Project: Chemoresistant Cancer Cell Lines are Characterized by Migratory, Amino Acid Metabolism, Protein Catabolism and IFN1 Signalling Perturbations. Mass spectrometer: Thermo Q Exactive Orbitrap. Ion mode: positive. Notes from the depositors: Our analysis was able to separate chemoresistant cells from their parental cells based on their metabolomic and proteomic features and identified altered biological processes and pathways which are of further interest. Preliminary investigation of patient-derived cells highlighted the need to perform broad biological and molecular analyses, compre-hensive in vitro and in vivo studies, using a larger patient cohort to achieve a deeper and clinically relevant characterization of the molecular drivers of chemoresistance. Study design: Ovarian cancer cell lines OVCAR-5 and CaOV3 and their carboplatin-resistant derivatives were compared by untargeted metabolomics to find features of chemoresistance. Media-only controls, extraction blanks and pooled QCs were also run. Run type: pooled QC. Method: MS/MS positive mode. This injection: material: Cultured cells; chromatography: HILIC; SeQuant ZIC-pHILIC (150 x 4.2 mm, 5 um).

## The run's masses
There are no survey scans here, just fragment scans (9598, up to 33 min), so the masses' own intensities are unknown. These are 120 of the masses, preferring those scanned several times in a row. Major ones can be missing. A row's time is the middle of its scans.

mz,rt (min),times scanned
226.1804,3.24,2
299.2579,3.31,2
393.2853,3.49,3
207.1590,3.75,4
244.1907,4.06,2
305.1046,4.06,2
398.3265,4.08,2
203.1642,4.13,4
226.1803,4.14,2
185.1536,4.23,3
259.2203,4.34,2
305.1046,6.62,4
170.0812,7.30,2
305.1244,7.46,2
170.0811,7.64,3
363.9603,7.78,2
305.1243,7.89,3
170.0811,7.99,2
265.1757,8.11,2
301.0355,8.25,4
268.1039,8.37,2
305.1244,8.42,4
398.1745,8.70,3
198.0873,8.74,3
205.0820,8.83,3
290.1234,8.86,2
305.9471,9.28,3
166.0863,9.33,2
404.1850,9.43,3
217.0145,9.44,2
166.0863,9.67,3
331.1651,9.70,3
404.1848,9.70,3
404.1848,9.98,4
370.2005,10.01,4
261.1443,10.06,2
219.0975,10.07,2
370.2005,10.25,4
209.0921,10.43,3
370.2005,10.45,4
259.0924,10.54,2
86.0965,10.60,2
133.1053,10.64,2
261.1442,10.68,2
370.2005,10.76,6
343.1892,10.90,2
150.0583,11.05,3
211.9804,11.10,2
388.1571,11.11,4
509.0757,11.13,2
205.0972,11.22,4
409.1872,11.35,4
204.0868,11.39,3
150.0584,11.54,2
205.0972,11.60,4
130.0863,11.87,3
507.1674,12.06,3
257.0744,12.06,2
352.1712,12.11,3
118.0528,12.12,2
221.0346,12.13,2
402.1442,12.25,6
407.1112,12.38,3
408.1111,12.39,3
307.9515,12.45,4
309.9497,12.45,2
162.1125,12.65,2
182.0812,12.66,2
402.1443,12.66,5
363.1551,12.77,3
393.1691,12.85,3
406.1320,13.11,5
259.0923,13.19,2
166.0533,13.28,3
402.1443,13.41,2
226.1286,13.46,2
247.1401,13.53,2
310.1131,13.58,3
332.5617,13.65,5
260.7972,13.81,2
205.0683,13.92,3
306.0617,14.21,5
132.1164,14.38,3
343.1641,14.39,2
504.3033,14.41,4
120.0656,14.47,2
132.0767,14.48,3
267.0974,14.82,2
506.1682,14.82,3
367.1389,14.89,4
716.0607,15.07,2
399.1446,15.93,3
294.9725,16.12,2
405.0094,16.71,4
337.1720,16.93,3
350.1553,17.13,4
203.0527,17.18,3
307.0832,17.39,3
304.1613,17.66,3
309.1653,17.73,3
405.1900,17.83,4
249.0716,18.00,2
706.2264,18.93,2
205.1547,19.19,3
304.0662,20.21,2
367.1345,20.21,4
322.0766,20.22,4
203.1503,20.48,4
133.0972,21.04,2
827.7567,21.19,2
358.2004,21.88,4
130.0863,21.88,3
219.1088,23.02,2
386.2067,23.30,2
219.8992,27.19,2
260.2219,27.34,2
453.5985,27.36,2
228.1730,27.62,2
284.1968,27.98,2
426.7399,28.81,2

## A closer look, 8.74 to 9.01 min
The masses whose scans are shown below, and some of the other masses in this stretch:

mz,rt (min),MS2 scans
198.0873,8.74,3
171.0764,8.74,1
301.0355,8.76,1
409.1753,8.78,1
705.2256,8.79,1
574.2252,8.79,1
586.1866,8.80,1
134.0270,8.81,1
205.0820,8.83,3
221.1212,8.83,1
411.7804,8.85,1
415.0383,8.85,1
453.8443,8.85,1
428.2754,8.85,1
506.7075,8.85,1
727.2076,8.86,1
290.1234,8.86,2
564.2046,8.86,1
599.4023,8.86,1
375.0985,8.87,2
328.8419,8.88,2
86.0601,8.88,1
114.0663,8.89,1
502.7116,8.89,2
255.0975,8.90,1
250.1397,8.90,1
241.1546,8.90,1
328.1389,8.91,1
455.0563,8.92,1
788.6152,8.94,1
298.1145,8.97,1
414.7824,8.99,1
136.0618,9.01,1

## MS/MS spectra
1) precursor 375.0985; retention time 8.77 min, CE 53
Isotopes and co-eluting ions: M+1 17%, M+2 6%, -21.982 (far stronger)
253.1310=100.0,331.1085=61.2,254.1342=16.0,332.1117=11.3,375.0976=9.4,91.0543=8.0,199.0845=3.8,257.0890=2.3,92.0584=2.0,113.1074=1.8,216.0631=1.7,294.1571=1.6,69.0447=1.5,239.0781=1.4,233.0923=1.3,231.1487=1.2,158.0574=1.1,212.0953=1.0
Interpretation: [M+Na]+ of C16H20N2O5S; a weak lead is Benzylpenicilloic acid, CC1(C)SC(C(NC(=O)Cc2ccccc2)C(=O)O)NC1C(=O)O or something close to it. (p = 0.52).
Peaks: m/z 375.0976 precursor | m/z 331.1085 C15H20N2NaO3S+ loss of CO2 | m/z 253.1310 C14H18N2NaO+ loss of C2H2O4S | m/z 91.0543 C7H7+
Ranked candidates for C16H20N2O5S [M+Na]+: Benzylpenicilloic acid, CC1(C)SC(C(NC(=O)Cc2ccccc2)C(=O)O)NC1C(=O)O 0.33 | CC(C)(S)C(NC=C(NC(=O)Cc1ccccc1)C(=O)O)C(=O)O 0.10 | CC1(C)C(C(=O)O)N2C(=O)C(NC(=O)Cc3ccccc3)C2[SH]1O 0.05 | none of these 0.52

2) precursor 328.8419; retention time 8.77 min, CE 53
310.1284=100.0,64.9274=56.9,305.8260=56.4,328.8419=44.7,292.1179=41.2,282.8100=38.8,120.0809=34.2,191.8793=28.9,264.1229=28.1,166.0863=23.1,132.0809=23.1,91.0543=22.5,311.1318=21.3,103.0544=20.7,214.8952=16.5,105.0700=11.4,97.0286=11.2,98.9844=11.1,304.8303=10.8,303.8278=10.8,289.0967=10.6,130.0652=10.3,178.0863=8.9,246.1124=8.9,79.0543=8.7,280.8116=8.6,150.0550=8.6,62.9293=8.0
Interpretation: Small ions: 120.0809 C8H10N+, 105.0700 C8H9+, 103.0544 C8H7+, 97.0286 C5H5O2+, 91.0543 C7H7+, 79.0543 C6H7+. Commonly read as 120.0809 (phenylalanine immonium), 91.0543 (benzyl or tropylium), though other structures fit. No confident formula. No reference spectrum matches. The spectrum may be mixed.

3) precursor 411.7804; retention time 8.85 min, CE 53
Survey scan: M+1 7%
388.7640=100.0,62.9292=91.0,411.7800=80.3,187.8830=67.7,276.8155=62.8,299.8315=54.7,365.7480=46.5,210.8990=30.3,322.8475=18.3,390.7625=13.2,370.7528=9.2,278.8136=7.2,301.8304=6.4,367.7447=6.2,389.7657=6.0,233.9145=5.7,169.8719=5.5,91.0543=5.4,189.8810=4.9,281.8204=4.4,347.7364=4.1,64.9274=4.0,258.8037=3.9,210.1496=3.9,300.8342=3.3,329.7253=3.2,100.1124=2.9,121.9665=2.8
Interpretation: Likely inorganic or metal-containing ion. (p = 0.80)

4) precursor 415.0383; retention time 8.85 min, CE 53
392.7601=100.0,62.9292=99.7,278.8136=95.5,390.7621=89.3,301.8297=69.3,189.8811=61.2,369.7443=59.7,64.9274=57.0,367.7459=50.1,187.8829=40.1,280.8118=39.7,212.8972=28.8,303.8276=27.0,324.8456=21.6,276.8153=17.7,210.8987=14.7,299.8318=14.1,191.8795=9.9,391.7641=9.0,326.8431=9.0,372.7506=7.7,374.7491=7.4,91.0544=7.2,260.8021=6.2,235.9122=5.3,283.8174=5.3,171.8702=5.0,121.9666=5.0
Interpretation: Likely inorganic or metal-containing ion. (p = 0.80) The spectrum may be mixed.

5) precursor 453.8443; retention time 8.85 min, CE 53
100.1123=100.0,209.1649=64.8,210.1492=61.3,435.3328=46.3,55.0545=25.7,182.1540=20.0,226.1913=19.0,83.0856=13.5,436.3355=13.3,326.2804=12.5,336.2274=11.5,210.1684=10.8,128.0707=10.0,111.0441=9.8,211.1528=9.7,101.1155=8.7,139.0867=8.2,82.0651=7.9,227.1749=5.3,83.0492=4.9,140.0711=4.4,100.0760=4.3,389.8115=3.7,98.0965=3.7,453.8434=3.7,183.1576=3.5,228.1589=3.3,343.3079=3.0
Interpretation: Small ions: 139.0867 C7H11N2O+, 128.0707 C6H10NO2+, 111.0441 C6H7O2+, 100.1123 C6H14N+, 83.0856 C6H11+, 82.0651 C5H8N+, 55.0545 C4H7+. No confident formula. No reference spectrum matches. The spectrum may be mixed.

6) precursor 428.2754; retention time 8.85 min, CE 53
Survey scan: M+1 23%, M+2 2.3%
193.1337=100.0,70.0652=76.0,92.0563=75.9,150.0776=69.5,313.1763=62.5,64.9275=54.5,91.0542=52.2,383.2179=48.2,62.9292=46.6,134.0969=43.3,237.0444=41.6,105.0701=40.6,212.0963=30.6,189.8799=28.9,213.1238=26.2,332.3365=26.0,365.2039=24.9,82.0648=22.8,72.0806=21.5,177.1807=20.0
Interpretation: Precursor loses C2H7N to 383.2179. Small ions: 150.0776 C6H8N5+, 134.0969 C9H12N+, 105.0701 C8H9+, 91.0542 C7H7+, 82.0648 C5H8N+, 72.0806 C4H10N+, 70.0652 C4H8N+. Commonly read as 91.0542 (benzyl or tropylium), 70.0652 (proline immonium), though other structures fit. No confident formula. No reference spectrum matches.

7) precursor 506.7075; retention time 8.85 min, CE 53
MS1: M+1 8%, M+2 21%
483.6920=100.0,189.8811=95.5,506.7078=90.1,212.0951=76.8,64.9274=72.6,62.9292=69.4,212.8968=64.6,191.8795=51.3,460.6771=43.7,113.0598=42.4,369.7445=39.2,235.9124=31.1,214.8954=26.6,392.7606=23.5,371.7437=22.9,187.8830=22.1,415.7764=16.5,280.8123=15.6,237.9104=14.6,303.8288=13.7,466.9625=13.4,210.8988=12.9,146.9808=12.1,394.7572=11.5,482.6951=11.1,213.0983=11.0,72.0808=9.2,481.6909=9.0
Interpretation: Likely inorganic or metal-containing ion. (p = 0.80)

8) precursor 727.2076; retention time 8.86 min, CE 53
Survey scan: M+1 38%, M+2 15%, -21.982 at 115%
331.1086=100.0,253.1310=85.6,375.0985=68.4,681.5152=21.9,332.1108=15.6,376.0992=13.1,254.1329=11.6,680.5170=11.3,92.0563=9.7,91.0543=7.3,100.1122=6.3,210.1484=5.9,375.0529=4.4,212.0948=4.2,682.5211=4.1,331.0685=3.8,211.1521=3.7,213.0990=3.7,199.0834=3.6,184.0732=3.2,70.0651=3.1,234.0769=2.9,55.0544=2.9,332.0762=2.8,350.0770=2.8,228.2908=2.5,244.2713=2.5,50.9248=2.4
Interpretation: Tentatively Benzylpenicilloic acid, CC1(C)SC(C(NC(=O)Cc2ccccc2)C(=O)O)NC1C(=O)O (C16H20N2O5S, [2M+Na]+). (p = 0.63). Likely class: Carboxylic acids and derivatives. This ion alone may not settle the call.
Peaks: m/z 253.1310 C14H18N2NaO+ | m/z 212.0948 C7H18NO4S+ | m/z 210.1484 C12H20NO2+ | m/z 100.1122 C6H14N+ | m/z 91.0543 C7H7+

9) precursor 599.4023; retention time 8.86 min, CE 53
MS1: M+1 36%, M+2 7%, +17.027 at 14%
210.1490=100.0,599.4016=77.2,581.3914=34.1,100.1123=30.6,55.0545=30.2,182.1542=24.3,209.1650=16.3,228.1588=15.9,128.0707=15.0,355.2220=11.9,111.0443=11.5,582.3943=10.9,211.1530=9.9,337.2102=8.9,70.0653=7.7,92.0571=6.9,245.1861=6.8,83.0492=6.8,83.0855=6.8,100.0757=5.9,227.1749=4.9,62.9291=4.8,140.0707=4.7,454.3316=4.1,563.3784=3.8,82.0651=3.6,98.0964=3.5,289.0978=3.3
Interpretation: Precursor loses H2O to 581.3914. Small ions: 128.0707 C6H10NO2+, 111.0443 C6H7O2+, 100.1123 C6H14N+, 100.0757 C5H10NO+, 83.0855 C6H11+, 83.0492 C5H7O+, 70.0653 C4H8N+, 55.0545 C4H7+. Tentative formulas, best first: C30H55N4O8+, score 0.23. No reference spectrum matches.

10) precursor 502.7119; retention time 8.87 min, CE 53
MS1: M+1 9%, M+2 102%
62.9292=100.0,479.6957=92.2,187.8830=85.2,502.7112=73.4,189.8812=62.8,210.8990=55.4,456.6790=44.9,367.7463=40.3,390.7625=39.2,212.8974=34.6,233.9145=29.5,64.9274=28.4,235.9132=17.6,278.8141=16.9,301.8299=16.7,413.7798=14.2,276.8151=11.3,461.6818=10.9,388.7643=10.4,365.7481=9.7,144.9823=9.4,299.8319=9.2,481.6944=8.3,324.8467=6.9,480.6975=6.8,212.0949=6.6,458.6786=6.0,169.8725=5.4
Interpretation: Likely inorganic or metal-containing ion. (p = 0.80)

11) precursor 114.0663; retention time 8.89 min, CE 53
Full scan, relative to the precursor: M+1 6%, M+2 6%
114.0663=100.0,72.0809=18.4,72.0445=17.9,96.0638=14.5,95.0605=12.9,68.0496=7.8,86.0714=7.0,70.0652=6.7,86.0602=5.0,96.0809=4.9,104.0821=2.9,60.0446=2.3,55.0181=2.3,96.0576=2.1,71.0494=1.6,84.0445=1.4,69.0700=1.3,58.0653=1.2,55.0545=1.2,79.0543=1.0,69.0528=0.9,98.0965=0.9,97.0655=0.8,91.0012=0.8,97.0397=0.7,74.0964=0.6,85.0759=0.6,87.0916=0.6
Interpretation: Ion formula C4H8N3O+; adduct and structure open.

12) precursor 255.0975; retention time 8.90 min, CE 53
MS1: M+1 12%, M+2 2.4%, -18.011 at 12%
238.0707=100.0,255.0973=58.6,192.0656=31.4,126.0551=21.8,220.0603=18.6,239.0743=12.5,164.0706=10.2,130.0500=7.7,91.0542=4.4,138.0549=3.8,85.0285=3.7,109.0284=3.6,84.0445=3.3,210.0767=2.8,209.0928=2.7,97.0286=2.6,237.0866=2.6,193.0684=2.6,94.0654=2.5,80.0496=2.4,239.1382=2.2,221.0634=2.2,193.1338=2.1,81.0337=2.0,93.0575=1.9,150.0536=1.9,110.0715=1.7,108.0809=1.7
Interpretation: Ion formula C11H15N2O5+; adduct and structure open. (p = 0.99). Likely class: Carboxylic acids and derivatives.
Peaks: m/z 255.0973 precursor | m/z 238.0707 C11H12NO5+ loss of NH3 | m/z 220.0603 C11H10NO4+ loss of H2O + NH3 | m/z 192.0656 C10H10NO3+ loss of CH5NO2 | m/z 164.0706 C9H10NO2+ loss of C2H5NO3 | m/z 130.0500 C5H8NO3+ loss of C6H7NO2 | m/z 126.0551 C6H8NO2+ loss of C5H7NO3 | m/z 91.0542 C7H7+ loss of C4H8N2O5

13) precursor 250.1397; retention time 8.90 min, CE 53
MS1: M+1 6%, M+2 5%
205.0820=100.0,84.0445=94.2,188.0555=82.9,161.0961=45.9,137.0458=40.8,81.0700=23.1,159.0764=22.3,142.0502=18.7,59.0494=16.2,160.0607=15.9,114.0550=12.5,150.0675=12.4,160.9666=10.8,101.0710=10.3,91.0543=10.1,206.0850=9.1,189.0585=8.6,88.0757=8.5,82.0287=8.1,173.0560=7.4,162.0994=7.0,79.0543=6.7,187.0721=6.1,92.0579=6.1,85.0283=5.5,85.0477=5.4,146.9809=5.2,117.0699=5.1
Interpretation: Precursor loses C2H7N to 205.0820, C3H9NO2 to 159.0764. Small ions: 160.0607 C6H10NO4+, 159.0764 C6H11N2O3+, 142.0502 C6H8NO3+, 137.0458 C5H5N4O+, 114.0550 C5H8NO2+, 101.0710 C4H9N2O+, 88.0757 C4H10NO+, 85.0283 C4H5O2+, 84.0445 C4H6NO+, 82.0287 C4H4NO+, 81.0700 C6H9+, 79.0543 C6H7+, 59.0494 C3H7O+. Commonly read as 84.0445 (glutamate or glutamine fragment), though other structures fit. No confident formula. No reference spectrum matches.

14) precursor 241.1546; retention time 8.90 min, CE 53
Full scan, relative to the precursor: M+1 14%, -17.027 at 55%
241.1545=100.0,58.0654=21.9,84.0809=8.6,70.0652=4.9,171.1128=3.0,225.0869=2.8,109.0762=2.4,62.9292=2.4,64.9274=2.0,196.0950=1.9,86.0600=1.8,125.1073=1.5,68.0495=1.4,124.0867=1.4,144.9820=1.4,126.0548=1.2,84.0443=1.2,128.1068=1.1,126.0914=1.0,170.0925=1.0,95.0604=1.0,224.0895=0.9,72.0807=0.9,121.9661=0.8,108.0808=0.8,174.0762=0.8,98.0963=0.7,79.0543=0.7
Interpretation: Tentative composition C12H21N2O3+. The call may need more than this one scan. (p = 0.82).
Peaks: m/z 241.1545 precursor | m/z 171.1128 C8H15N2O2+ loss of C4H6O | m/z 128.1068 C7H14NO+ loss of C5H7NO2 | m/z 126.0914 C7H12NO+ loss of C5H9NO2 | m/z 126.0548 C6H8NO2+ loss of C6H13NO | m/z 125.1073 C7H13N2+ loss of C5H8O3 | m/z 109.0762 C6H9N2+ loss of C6H12O3 | m/z 95.0604 C5H7N2+ loss of C7H14O3 | m/z 86.0600 C4H8NO+ loss of C8H13NO2 | m/z 84.0809 C5H10N+ loss of C7H11NO3 | m/z 84.0443 C4H6NO+ loss of C8H15NO2 | m/z 70.0652 C4H8N+ loss of C8H13NO3 | m/z 68.0495 C4H6N+ loss of C8H15NO3 | m/z 58.0654 C3H8N+ loss of C9H13NO3

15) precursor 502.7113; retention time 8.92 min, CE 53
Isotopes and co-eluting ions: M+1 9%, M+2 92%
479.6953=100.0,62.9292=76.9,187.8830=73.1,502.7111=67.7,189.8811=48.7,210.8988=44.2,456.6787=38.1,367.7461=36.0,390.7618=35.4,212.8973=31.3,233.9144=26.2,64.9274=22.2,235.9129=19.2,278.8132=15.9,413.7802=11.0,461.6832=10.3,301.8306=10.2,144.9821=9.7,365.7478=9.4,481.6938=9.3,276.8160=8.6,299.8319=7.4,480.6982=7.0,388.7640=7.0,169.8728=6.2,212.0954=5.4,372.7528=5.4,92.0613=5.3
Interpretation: Likely inorganic or metal-containing ion. (p = 0.80)

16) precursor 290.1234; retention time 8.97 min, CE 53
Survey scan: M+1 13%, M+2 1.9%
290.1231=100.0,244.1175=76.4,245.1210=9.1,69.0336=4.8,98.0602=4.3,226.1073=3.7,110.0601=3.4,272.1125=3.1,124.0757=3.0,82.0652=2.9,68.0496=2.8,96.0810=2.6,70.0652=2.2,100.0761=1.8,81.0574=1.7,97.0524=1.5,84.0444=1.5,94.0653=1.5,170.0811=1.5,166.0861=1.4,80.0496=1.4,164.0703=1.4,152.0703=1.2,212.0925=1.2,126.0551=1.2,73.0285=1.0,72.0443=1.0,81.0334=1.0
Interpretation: C12H20NO7+ fits the precursor's mass; [M+H]+ of C12H19NO7. Structure not assigned.
Peaks: m/z 290.1231 precursor | m/z 272.1125 C12H18NO6+ loss of H2O | m/z 244.1175 C11H18NO5+ loss of CH2O2 | m/z 226.1073 C11H16NO4+ loss of CH2O2 + H2O | m/z 110.0601 C6H8NO+ loss of C6H12O6 | m/z 98.0602 C5H8NO+ loss of C7H12O6 | m/z 69.0336 C4H5O+

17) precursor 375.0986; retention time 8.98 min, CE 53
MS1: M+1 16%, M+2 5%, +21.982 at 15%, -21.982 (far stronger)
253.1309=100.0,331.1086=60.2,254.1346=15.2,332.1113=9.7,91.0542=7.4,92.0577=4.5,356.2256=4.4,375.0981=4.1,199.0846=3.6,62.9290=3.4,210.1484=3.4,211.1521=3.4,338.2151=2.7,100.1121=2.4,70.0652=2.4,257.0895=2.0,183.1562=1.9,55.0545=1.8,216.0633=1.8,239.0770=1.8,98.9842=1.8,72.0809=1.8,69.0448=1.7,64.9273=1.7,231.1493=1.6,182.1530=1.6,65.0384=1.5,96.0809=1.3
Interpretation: [M+Na]+ of C16H20N2O5S; a weak lead is Benzylpenicilloic acid, CC1(C)SC(C(NC(=O)Cc2ccccc2)C(=O)O)NC1C(=O)O or something close to it. (p = 0.52).
Peaks: m/z 375.0981 precursor | m/z 331.1086 C15H20N2NaO3S+ loss of CO2 | m/z 253.1309 C14H18N2NaO+ loss of C2H2O4S | m/z 91.0542 C7H7+
Ranked candidates for C16H20N2O5S [M+Na]+: Benzylpenicilloic acid, CC1(C)SC(C(NC(=O)Cc2ccccc2)C(=O)O)NC1C(=O)O 0.33 | CC(C)(S)C(NC=C(NC(=O)Cc1ccccc1)C(=O)O)C(=O)O 0.10 | CC1(C)C(C(=O)O)N2C(=O)C(NC(=O)Cc3ccccc3)C2[SH]1O 0.05 | none of these 0.52

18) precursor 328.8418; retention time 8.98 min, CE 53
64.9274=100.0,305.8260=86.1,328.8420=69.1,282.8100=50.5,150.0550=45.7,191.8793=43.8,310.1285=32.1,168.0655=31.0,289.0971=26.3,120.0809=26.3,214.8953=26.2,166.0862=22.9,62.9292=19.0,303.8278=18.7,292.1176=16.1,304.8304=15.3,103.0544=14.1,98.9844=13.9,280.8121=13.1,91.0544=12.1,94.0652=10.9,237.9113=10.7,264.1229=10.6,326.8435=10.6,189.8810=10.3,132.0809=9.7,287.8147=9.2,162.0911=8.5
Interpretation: Likely inorganic or metal-containing ion. (p = 0.80) The spectrum may be mixed.

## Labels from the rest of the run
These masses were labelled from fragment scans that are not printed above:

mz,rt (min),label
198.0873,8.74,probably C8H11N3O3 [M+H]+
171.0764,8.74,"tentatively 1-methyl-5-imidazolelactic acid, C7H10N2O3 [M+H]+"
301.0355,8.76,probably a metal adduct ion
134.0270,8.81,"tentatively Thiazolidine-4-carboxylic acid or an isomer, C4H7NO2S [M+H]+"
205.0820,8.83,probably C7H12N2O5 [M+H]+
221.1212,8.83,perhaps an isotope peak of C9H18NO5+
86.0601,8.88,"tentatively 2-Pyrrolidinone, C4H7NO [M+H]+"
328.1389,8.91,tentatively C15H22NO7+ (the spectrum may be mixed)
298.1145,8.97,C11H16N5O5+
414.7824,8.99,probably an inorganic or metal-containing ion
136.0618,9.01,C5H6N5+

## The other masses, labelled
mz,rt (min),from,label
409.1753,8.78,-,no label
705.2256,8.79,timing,probably [2M+H]+ of the molecule that gives 727.2076 (tentatively Benzylpenicilloic acid)
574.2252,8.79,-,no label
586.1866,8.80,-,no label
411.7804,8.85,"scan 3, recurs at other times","probably an inorganic or metal-containing ion (perhaps background, or a peak's tail)"
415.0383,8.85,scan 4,probably an inorganic or metal-containing ion
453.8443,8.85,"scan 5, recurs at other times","no label (perhaps background, or a peak's tail)"
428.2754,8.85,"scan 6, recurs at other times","no label (perhaps background, or a peak's tail)"
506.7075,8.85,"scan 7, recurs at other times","probably an inorganic or metal-containing ion (perhaps background, or a peak's tail)"
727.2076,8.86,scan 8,"tentatively Benzylpenicilloic acid, C16H20N2O5S [2M+Na]+"
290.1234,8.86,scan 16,probably C12H19NO7 [M+H]+
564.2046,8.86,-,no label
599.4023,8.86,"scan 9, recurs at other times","no label (perhaps background, or a peak's tail)"
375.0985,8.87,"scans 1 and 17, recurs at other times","tentatively Benzylpenicilloic acid or an isomer, C16H20N2O5S [M+Na]+ (perhaps background, or a peak's tail)"
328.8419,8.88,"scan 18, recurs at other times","probably an inorganic or metal-containing ion (perhaps background, or a peak's tail)"
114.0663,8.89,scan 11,probably C4H8N3O+
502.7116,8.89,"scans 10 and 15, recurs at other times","probably an inorganic or metal-containing ion (perhaps background, or a peak's tail)"
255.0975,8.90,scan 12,C11H15N2O5+
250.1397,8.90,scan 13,no label
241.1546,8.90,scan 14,tentatively C12H21N2O3+
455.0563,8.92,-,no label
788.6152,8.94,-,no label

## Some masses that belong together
- At 8.86 min, 2 masses probably come from one molecule, tentatively Benzylpenicilloic acid (C16H20N2O5S): 727.2076 [2M+Na]+ and 705.2256 [2M+H]+.